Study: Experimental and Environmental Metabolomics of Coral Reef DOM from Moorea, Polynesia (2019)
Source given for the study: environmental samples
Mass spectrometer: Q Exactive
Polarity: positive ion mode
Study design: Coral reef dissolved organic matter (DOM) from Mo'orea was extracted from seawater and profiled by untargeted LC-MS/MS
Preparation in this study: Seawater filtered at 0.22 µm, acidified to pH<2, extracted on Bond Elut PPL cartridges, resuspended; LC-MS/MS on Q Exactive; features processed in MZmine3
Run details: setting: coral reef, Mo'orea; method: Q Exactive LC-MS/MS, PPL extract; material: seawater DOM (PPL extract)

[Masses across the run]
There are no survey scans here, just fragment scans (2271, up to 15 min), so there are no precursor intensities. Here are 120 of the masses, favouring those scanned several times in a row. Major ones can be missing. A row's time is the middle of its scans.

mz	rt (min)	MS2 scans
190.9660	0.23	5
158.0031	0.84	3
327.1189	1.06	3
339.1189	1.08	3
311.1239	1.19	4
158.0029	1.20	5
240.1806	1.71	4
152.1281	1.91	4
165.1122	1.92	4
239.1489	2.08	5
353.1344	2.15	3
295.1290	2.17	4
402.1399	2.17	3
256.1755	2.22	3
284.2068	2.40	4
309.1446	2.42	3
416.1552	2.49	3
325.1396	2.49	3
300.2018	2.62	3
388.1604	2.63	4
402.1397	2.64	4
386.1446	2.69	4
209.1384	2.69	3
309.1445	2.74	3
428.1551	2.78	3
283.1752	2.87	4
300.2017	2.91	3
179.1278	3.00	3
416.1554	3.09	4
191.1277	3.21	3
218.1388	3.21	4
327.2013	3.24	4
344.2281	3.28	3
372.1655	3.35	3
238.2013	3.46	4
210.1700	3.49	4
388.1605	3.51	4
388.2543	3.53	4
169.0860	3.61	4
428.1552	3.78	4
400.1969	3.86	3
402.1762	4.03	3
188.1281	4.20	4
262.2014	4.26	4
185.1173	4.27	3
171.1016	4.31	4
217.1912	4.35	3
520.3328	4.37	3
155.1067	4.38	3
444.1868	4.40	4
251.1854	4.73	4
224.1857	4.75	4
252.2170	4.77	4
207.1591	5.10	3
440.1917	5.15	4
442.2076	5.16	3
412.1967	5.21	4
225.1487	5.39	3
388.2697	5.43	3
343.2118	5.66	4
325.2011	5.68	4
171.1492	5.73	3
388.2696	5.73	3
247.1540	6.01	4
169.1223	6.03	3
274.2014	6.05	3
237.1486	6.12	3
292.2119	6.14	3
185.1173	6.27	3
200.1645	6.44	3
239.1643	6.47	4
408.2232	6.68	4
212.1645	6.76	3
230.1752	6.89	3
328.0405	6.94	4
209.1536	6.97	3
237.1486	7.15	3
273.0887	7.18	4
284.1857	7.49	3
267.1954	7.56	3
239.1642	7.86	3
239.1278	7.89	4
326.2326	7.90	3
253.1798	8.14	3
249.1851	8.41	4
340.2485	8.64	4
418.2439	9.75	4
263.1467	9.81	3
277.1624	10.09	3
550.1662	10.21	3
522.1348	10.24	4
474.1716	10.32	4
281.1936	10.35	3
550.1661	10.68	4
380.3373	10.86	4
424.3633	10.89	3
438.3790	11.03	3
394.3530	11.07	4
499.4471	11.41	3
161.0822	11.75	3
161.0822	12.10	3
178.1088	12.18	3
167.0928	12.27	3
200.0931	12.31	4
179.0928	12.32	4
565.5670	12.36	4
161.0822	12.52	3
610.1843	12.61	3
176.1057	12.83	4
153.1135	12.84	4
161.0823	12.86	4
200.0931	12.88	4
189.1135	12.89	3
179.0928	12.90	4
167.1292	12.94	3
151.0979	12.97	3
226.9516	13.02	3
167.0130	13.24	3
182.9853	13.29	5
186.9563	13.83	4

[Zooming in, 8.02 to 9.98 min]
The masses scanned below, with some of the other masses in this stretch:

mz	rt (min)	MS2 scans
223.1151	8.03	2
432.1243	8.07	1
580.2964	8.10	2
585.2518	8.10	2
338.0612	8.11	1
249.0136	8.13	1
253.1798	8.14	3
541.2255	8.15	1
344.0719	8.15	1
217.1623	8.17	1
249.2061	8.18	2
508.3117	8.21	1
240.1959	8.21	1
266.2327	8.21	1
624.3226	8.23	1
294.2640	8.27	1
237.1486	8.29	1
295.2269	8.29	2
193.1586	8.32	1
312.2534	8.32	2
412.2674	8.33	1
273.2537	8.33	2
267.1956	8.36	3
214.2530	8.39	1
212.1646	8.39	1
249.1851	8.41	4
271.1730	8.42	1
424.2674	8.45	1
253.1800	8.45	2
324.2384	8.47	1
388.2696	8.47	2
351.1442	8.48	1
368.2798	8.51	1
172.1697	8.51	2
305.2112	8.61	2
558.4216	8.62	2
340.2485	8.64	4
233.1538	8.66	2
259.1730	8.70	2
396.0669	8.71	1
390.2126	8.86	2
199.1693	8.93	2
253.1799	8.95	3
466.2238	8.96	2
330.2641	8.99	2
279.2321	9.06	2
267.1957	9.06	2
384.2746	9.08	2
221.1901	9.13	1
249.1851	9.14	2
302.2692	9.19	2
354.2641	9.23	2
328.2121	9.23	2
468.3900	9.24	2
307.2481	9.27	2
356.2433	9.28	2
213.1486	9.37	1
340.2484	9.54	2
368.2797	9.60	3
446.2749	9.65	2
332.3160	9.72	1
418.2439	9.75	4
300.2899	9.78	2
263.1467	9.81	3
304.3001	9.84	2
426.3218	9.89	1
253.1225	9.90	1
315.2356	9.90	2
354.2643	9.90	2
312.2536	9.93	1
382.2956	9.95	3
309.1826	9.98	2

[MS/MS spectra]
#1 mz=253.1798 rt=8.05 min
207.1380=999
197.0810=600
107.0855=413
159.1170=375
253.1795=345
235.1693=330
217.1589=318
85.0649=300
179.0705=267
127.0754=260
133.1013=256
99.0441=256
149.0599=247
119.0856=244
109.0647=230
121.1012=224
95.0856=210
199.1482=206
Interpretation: Ion C15H25O3+, likely [M+H]+ of C15H24O3; structure open.
Peak formulas, by exact mass: m/z 85.0649 C5H9O+; m/z 95.0856 C7H11+; m/z 99.0441 C5H7O2+; m/z 107.0855 C8H11+; m/z 109.0647 C7H9O+; m/z 119.0856 C9H11+; m/z 121.1012 C9H13+; m/z 127.0754 C7H11O2+; m/z 133.1013 C10H13+; m/z 159.1170 C12H15+; m/z 199.1482 C15H19+ loss of 3 H2O; m/z 207.1380 C13H19O2+ loss of C2H6O; m/z 217.1589 C15H21O+ loss of 2 H2O; m/z 235.1693 C15H23O2+ loss of H2O; m/z 253.1795 C15H25O3+ (precursor)

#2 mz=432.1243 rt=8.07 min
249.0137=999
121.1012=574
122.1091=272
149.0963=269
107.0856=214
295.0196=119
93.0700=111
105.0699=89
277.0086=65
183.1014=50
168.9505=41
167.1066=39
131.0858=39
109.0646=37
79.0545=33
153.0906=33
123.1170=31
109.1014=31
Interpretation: Small ions: 149.0963 C10H13O+, 121.1012 C9H13+, 107.0856 C8H11+, 105.0699 C8H9+, 93.0700 C7H9+.

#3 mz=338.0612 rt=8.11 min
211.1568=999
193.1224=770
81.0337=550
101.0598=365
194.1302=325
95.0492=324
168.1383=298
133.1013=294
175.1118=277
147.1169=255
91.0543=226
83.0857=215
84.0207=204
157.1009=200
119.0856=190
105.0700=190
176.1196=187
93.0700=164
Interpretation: Small ions: 133.1013 C10H13+, 119.0856 C9H11+, 105.0700 C8H9+, 101.0598 C5H9O2+, 95.0492 C6H7O+, 93.0700 C7H9+, 91.0543 C7H7+, 83.0857 C6H11+, 81.0337 C5H5O+. Possible markers: 91.0543 (benzyl or tropylium).

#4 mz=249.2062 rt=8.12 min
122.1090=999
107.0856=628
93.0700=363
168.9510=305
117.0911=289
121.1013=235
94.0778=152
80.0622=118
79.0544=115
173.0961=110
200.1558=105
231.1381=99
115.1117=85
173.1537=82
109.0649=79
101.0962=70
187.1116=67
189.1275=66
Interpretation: Ion formula probably C13H29O4+.
Peak formulas, by exact mass: m/z 79.0544 C6H7+; m/z 93.0700 C7H9+; m/z 101.0962 C6H13O+; m/z 107.0856 C8H11+; m/z 109.0649 C7H9O+; m/z 115.1117 C7H15O+; m/z 117.0911 C6H13O2+; m/z 121.1013 C9H13+; m/z 173.1537 C10H21O2+ loss of C3H8O2

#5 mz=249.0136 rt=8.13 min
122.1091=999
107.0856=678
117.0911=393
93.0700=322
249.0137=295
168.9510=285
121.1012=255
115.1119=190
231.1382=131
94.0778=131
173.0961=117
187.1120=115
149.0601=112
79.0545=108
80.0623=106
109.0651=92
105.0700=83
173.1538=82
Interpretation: No confident match or formula.

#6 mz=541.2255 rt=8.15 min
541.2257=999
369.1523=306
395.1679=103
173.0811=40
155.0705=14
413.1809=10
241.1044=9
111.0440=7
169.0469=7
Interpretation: Ion C24H38NaO12+, likely [M+Na]+ of C24H38O12; structure open. Likely class: Carboxylic acids and derivatives.
Ranked candidates for C24H38O12 [M+Na]+: 0.15 O=C(O)CCCCC(=O)OCCOC(=O)CCCCCCC(=O)OCCOC(=O)CCCCC(=O)O (in silico); 0.85 something else
Peak formulas, by exact mass: m/z 155.0705 C8H11O3+; m/z 173.0811 C8H13O4+; m/z 369.1523 C16H26NaO8+; m/z 395.1679 C18H28NaO8+; m/z 541.2257 C24H38NaO12+ (precursor)

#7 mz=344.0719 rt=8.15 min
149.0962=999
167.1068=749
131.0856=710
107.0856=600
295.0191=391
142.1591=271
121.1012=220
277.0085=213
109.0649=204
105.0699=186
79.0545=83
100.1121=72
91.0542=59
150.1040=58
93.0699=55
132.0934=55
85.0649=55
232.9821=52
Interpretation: Small ions: 142.1591 C9H20N+, 131.0856 C10H11+, 121.1012 C9H13+, 109.0649 C7H9O+, 107.0856 C8H11+, 105.0699 C8H9+, 100.1121 C6H14N+, 93.0699 C7H9+, 91.0542 C7H7+, 85.0649 C5H9O+, 79.0545 C6H7+. Candidate ion formulas, none certain: C15H19ClNO4S+, score 0.11.

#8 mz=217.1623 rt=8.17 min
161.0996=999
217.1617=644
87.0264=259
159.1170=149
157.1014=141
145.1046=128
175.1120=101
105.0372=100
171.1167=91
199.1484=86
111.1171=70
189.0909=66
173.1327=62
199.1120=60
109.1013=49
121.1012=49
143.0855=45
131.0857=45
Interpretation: Ion formula probably C12H25OS+. The call may need more than this one scan.
Peak formulas, by exact mass: m/z 87.0264 C4H7S+; m/z 105.0372 C4H9OS+; m/z 109.1013 C8H13+; m/z 111.1171 C8H15+; m/z 121.1012 C9H13+; m/z 145.1046 C8H17S+ loss of C4H8O; m/z 161.0996 C8H17OS+ loss of C4H8; m/z 217.1617 C12H25OS+ (precursor)

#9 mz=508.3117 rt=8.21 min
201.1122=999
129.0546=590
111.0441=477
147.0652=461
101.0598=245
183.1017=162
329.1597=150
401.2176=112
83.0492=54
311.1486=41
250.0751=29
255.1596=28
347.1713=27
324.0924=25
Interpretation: [M+NH4]+ of C24H42O10, probably O=C(CCCCC(=O)OCCCCOC(=O)CCCCC(=O)OCCCCO)OCCCCO. Likely class: Carboxylic acids and derivatives.
Ranked candidates for C24H42O10 [M+NH4]+: 0.78 O=C(CCCCC(=O)OCCCCOC(=O)CCCCC(=O)OCCCCO)OCCCCO; 0.22 something else
Peak formulas, by exact mass: m/z 83.0492 C5H7O+; m/z 101.0598 C5H9O2+; m/z 111.0441 C6H7O2+; m/z 129.0546 C6H9O3+; m/z 147.0652 C6H11O4+; m/z 183.1017 C10H15O3+; m/z 201.1122 C10H17O4+

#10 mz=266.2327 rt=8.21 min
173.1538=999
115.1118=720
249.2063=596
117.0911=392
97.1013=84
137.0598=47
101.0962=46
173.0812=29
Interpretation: [M+NH4]+ of C13H28O4, probably Tri(propylene glycol) butyl ether, CCCCOCC(C)OCC(C)OCC(C)O. Likely class: Organooxygen compounds.
Ranked candidates for C13H28O4 [M+NH4]+: 0.71 Tri(propylene glycol) butyl ether, CCCCOCC(C)OCC(C)OCC(C)O; 0.08 3-[3-(3-butoxypropoxy)propoxy]propan-1-ol, CCCCOCCCOCCCOCCCO; 0.21 something else
Peak formulas, by exact mass: m/z 97.1013 C7H13+; m/z 101.0962 C6H13O+; m/z 115.1118 C7H15O+; m/z 117.0911 C6H13O2+; m/z 173.1538 C10H21O2+; m/z 249.2063 C13H29O4+ loss of NH3

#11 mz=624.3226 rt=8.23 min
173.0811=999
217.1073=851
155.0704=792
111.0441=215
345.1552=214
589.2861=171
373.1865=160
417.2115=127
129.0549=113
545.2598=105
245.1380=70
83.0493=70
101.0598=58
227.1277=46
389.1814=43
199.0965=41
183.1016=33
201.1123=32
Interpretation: Ion C28H50NO14+, likely [M+NH4]+ of C28H46O14; structure open. Likely class: Carboxylic acids and derivatives.
Peak formulas, by exact mass: m/z 83.0493 C5H7O+; m/z 101.0598 C5H9O2+; m/z 111.0441 C6H7O2+; m/z 129.0549 C6H9O3+; m/z 155.0704 C8H11O3+; m/z 173.0811 C8H13O4+; m/z 199.0965 C10H15O4+; m/z 217.1073 C10H17O5+; m/z 227.1277 C12H19O4+; m/z 245.1380 C12H21O5+; m/z 345.1552 C16H25O8+; m/z 373.1865 C18H29O8+; m/z 389.1814 C18H29O9+; m/z 417.2115 C20H33O9+; m/z 545.2598 C26H41O12+; m/z 589.2861 C28H45O13+ loss of H2O + NH3

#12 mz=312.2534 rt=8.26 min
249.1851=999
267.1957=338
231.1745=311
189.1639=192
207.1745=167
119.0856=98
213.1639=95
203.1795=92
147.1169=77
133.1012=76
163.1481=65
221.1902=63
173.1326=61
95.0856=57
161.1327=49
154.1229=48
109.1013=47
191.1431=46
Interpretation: Ion C18H34NO3+, likely [M+NH4]+ of C18H30O3; structure open.
Peak formulas, by exact mass: m/z 95.0856 C7H11+; m/z 109.1013 C8H13+; m/z 119.0856 C9H11+; m/z 133.1012 C10H13+; m/z 147.1169 C11H15+; m/z 154.1229 C9H16NO+; m/z 161.1327 C12H17+; m/z 163.1481 C12H19+; m/z 203.1795 C15H23+; m/z 207.1745 C14H23O+; m/z 213.1639 C16H21+; m/z 221.1902 C15H25O+ loss of C3H9NO2; m/z 231.1745 C16H23O+; m/z 249.1851 C16H25O2+; m/z 267.1957 C16H27O3+ loss of C2H7N

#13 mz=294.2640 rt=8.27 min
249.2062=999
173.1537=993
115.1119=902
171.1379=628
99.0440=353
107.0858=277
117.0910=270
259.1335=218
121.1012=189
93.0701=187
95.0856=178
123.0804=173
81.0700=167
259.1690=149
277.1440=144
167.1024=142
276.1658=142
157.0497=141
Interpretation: Ion C15H36NO4+, likely [M+NH4]+ of C15H32O4; structure open.
Peak formulas, by exact mass: m/z 81.0700 C6H9+; m/z 93.0701 C7H9+; m/z 95.0856 C7H11+; m/z 99.0440 C5H7O2+; m/z 107.0858 C8H11+; m/z 115.1119 C7H15O+; m/z 117.0910 C6H13O2+; m/z 121.1012 C9H13+; m/z 123.0804 C8H11O+; m/z 249.2062 C13H29O4+ loss of C2H7N

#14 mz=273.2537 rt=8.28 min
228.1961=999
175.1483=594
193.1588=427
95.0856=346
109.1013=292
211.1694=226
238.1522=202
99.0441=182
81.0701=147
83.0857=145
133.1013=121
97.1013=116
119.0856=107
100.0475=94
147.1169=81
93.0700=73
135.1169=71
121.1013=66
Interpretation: Precursor loses C2H7N to 228.1961. Small ions: 109.1013 C8H13+, 97.1013 C7H13+, 95.0856 C7H11+, 83.0857 C6H11+, 81.0701 C6H9+. Candidate ion formulas, none certain: C15H33N2O2+, score 0.11.

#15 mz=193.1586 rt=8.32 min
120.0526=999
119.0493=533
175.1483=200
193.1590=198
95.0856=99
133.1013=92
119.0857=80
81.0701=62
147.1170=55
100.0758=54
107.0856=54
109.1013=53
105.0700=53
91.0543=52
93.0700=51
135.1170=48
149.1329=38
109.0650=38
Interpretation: Ion formula C13H21O+; adduct and structure open. May be an in-source fragment.

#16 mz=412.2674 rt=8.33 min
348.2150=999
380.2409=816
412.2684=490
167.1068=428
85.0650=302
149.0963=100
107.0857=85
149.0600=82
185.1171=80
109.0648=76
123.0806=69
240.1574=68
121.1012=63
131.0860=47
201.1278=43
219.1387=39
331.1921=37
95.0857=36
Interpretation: Ion formula probably C20H39NNaO6+. This ion alone may not settle the call.
Peak formulas, by exact mass: m/z 85.0650 C5H9O+; m/z 107.0857 C8H11+; m/z 109.0648 C7H9O+; m/z 121.1012 C9H13+; m/z 123.0806 C8H11O+; m/z 131.0860 C10H11+; m/z 149.0600 C9H9O2+; m/z 149.0963 C10H13O+; m/z 167.1068 C10H15O2+; m/z 185.1171 C10H17O3+; m/z 201.1278 C14H17O+; m/z 240.1574 C11H23NNaO3+; m/z 380.2409 C19H35NNaO5+ loss of CH4O; m/z 412.2684 C20H39NNaO6+ (precursor)

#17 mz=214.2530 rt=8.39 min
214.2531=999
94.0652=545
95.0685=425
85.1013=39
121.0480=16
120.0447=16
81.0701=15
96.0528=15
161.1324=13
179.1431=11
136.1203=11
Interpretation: Ion formula C14H32N+; adduct and structure open.

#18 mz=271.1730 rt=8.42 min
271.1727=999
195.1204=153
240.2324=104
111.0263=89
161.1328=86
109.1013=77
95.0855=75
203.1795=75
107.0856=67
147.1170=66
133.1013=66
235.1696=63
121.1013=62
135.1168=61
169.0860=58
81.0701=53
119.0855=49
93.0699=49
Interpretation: Ion C15H27O2S+, likely [M+H]+ of C15H26O2S; structure open. A better scan would help confirm this.
Peak formulas, by exact mass: m/z 81.0701 C6H9+; m/z 93.0699 C7H9+; m/z 95.0855 C7H11+; m/z 107.0856 C8H11+; m/z 109.1013 C8H13+; m/z 111.0263 C6H7S+; m/z 119.0855 C9H11+; m/z 121.1013 C9H13+; m/z 133.1013 C10H13+; m/z 135.1168 C10H15+; m/z 147.1170 C11H15+; m/z 161.1328 C12H17+; m/z 195.1204 C12H19S+ loss of C3H8O2; m/z 203.1795 C15H23+; m/z 235.1696 C15H23O2+; m/z 271.1727 C15H27O2S+ (precursor)

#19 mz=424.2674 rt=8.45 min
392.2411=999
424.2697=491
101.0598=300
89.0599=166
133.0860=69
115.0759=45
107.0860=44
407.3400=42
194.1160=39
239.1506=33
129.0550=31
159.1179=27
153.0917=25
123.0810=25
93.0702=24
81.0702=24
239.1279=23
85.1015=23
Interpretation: Ion formula probably C21H39NNaO6+.
Peak formulas, by exact mass: m/z 101.0598 C5H9O2+; m/z 107.0860 C8H11+; m/z 115.0759 C6H11O2+; m/z 392.2411 C20H35NNaO5+ loss of CH4O; m/z 424.2697 C21H39NNaO6+ (precursor)

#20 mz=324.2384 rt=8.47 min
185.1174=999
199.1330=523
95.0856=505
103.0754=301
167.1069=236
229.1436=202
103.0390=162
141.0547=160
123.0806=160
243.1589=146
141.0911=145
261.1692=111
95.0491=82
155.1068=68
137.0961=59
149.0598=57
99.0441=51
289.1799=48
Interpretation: Ion C15H34NO6+, likely [M+NH4]+ of C15H30O6; structure open.
Peak formulas, by exact mass: m/z 95.0491 C6H7O+; m/z 95.0856 C7H11+; m/z 99.0441 C5H7O2+; m/z 103.0390 C4H7O3+; m/z 103.0754 C5H11O2+; m/z 123.0806 C8H11O+; m/z 137.0961 C9H13O+; m/z 141.0547 C7H9O3+; m/z 141.0911 C8H13O2+; m/z 149.0598 C9H9O2+; m/z 155.1068 C9H15O2+; m/z 167.1069 C10H15O2+; m/z 229.1436 C12H21O4+; m/z 243.1589 C13H23O4+; m/z 261.1692 C13H25O5+

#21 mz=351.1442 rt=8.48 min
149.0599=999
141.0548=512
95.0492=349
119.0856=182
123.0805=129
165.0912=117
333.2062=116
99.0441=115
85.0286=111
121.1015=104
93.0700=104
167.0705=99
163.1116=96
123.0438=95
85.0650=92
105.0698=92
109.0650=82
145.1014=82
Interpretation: Ion C18H23O7+, likely [M+H]+ of C18H22O7; structure open.
Peak formulas, by exact mass: m/z 85.0286 C4H5O2+; m/z 85.0650 C5H9O+; m/z 93.0700 C7H9+; m/z 95.0492 C6H7O+; m/z 99.0441 C5H7O2+; m/z 105.0698 C8H9+; m/z 109.0650 C7H9O+; m/z 119.0856 C9H11+; m/z 121.1015 C9H13+; m/z 123.0438 C7H7O2+; m/z 123.0805 C8H11O+; m/z 141.0548 C7H9O3+; m/z 145.1014 C11H13+; m/z 149.0599 C9H9O2+; m/z 163.1116 C11H15O+; m/z 165.0912 C10H13O2+; m/z 167.0705 C9H11O3+

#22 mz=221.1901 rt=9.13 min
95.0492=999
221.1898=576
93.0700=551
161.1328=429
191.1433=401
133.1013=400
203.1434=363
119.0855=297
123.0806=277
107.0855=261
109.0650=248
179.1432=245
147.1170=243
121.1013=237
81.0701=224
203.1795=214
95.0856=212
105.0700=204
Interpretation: Ion formula C15H25O+; adduct and structure open.
Peak formulas, by exact mass: m/z 81.0701 C6H9+; m/z 93.0700 C7H9+; m/z 95.0492 C6H7O+; m/z 95.0856 C7H11+; m/z 105.0700 C8H9+; m/z 107.0855 C8H11+; m/z 109.0650 C7H9O+; m/z 119.0855 C9H11+; m/z 121.1013 C9H13+; m/z 123.0806 C8H11O+ loss of C7H14; m/z 133.1013 C10H13+ loss of C5H12O; m/z 147.1170 C11H15+ loss of C4H10O; m/z 161.1328 C12H17+ loss of C3H8O; m/z 179.1432 C12H19O+ loss of C3H6; m/z 191.1433 C13H19O+ loss of C2H6; m/z 203.1795 C15H23+ loss of H2O; m/z 221.1898 C15H25O+ (precursor)

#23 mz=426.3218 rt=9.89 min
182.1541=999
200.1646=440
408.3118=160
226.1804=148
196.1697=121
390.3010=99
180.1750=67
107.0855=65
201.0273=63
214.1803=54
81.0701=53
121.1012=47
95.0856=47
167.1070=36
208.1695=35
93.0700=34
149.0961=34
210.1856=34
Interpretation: Ion formula C24H44NO5+; adduct and structure open.
Peak formulas, by exact mass: m/z 81.0701 C6H9+; m/z 95.0856 C7H11+; m/z 107.0855 C8H11+; m/z 121.1012 C9H13+; m/z 180.1750 C12H22N+; m/z 182.1541 C11H20NO+; m/z 196.1697 C12H22NO+; m/z 200.1646 C11H22NO2+; m/z 214.1803 C12H24NO2+; m/z 226.1804 C13H24NO2+; m/z 390.3010 C24H40NO3+ loss of 2 H2O; m/z 408.3118 C24H42NO4+ loss of H2O

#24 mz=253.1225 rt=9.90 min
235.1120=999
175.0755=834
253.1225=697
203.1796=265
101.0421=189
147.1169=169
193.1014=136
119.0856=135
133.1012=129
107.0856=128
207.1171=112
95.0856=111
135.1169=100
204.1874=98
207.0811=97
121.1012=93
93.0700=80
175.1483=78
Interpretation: Ion C17H17O2+, likely [M+H]+ of C17H16O2; structure open.
Peak formulas, by exact mass: m/z 93.0700 C7H9+; m/z 95.0856 C7H11+; m/z 107.0856 C8H11+; m/z 119.0856 C9H11+; m/z 121.1012 C9H13+; m/z 133.1012 C10H13+; m/z 175.0755 C11H11O2+ loss of C6H6; m/z 193.1014 C15H13+ loss of C2H4O2; m/z 207.0811 C15H11O+ loss of C2H6O; m/z 207.1171 C16H15+ loss of CH2O2; m/z 235.1120 C17H15O+ loss of H2O; m/z 253.1225 C17H17O2+ (precursor)

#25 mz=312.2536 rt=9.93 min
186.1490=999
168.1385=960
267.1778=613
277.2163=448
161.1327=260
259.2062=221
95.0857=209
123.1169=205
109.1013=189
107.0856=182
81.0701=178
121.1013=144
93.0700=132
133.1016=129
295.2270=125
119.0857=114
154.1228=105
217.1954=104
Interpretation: Ion formula C18H34NO3+; adduct and structure open.
Peak formulas, by exact mass: m/z 81.0701 C6H9+; m/z 93.0700 C7H9+; m/z 95.0857 C7H11+; m/z 107.0856 C8H11+; m/z 109.1013 C8H13+; m/z 119.0857 C9H11+; m/z 121.1013 C9H13+; m/z 123.1169 C9H15+; m/z 133.1016 C10H13+; m/z 154.1228 C9H16NO+; m/z 161.1327 C12H17+; m/z 168.1385 C10H18NO+; m/z 186.1490 C10H20NO2+; m/z 217.1954 C16H25+; m/z 259.2062 C18H27O+ loss of 2 H2O + NH3; m/z 277.2163 C18H29O2+ loss of H2O + NH3; m/z 295.2270 C18H31O3+ loss of NH3

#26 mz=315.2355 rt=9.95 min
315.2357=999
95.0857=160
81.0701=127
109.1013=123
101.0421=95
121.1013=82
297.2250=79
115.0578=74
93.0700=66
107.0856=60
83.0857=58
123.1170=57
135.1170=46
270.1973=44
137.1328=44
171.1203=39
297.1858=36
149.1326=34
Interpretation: Precursor ion composition C18H35O2S+; no structure assigned.
Peak formulas, by exact mass: m/z 81.0701 C6H9+; m/z 83.0857 C6H11+; m/z 93.0700 C7H9+; m/z 95.0857 C7H11+; m/z 101.0421 C5H9S+; m/z 107.0856 C8H11+; m/z 109.1013 C8H13+; m/z 115.0578 C6H11S+; m/z 121.1013 C9H13+; m/z 123.1170 C9H15+; m/z 135.1170 C10H15+; m/z 137.1328 C10H17+; m/z 149.1326 C11H17+; m/z 171.1203 C10H19S+; m/z 297.2250 C18H33OS+ loss of H2O; m/z 315.2357 C18H35O2S+ (precursor)

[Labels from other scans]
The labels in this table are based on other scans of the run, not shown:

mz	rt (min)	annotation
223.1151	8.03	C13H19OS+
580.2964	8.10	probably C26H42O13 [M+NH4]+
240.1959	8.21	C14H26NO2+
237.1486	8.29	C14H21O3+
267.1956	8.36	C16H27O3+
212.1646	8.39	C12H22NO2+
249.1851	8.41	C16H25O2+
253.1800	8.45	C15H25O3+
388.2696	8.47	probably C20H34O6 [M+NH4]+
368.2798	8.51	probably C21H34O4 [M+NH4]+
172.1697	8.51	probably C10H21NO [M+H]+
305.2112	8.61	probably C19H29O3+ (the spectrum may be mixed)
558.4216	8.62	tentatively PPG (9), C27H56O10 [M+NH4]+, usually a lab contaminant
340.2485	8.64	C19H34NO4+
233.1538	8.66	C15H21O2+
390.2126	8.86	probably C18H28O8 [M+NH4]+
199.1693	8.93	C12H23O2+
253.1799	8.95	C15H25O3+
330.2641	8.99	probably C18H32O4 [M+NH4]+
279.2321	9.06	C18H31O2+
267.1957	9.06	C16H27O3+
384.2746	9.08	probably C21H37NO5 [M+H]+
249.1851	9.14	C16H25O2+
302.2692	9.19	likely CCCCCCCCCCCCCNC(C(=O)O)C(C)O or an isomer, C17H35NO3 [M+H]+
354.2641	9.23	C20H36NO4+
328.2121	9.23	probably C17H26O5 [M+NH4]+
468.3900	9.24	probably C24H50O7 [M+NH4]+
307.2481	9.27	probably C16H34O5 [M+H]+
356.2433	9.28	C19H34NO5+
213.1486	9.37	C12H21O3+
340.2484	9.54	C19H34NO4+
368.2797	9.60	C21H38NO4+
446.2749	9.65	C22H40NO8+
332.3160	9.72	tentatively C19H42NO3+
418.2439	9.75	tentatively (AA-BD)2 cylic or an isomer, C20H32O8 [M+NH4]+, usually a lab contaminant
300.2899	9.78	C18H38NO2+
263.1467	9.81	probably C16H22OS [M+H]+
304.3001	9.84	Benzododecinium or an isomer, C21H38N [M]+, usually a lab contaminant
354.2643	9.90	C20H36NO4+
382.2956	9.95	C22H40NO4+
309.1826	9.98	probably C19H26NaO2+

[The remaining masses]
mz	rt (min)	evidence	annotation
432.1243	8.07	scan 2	unassigned
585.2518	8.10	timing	probably [M+Na]+ of the molecule that gives 580.2964 (C26H42O13)
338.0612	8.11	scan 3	unassigned
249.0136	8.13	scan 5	unassigned
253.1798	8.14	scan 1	probably C15H24O3 [M+H]+
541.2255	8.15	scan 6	probably C24H38O12 [M+Na]+
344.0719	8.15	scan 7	unassigned
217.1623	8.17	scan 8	tentatively C12H25OS+
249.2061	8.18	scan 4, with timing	probably [M+H]+ of the molecule that gives 266.2327 (likely Tri(propylene glycol) butyl ether), usually a lab contaminant
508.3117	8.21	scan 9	likely O=C(CCCCC(=O)OCCCCOC(=O)CCCCC(=O)OCCCCO)OCCCCO, C24H42O10 [M+NH4]+, usually a lab contaminant
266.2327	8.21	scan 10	likely Tri(propylene glycol) butyl ether, C13H28O4 [M+NH4]+, usually a lab contaminant
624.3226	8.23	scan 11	probably C28H46O14 [M+NH4]+
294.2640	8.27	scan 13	probably C15H32O4 [M+NH4]+
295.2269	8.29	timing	probably [M+H]+ of the molecule that gives 312.2534 (C18H30O3)
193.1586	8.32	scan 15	probably C13H21O+
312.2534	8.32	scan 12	probably C18H30O3 [M+NH4]+
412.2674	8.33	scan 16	tentatively C20H39NNaO6+
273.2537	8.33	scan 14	unassigned
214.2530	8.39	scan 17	probably C14H32N+
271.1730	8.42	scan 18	probably C15H26O2S [M+H]+
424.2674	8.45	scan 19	tentatively C21H39NNaO6+
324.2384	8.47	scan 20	probably C15H30O6 [M+NH4]+
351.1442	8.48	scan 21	probably C18H22O7 [M+H]+
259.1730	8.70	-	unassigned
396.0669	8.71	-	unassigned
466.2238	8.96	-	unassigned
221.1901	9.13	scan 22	C15H25O+
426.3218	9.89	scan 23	C24H44NO5+
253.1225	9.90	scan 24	probably C17H16O2 [M+H]+
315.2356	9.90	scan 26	C18H35O2S+
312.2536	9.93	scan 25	C18H34NO3+

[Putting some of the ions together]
- At 8.10 min, 2 masses probably come from one molecule, C26H42O13: 580.2964 [M+NH4]+ and 585.2518 [M+Na]+.
- At 8.21 min, 2 masses probably come from one molecule, likely Tri(propylene glycol) butyl ether (C13H28O4), usually a lab contaminant: 266.2327 [M+NH4]+ and 249.2061 [M+H]+.
- At 8.32 min, 2 masses probably come from one molecule, C18H30O3: 312.2534 [M+NH4]+ and 295.2269 [M+H]+.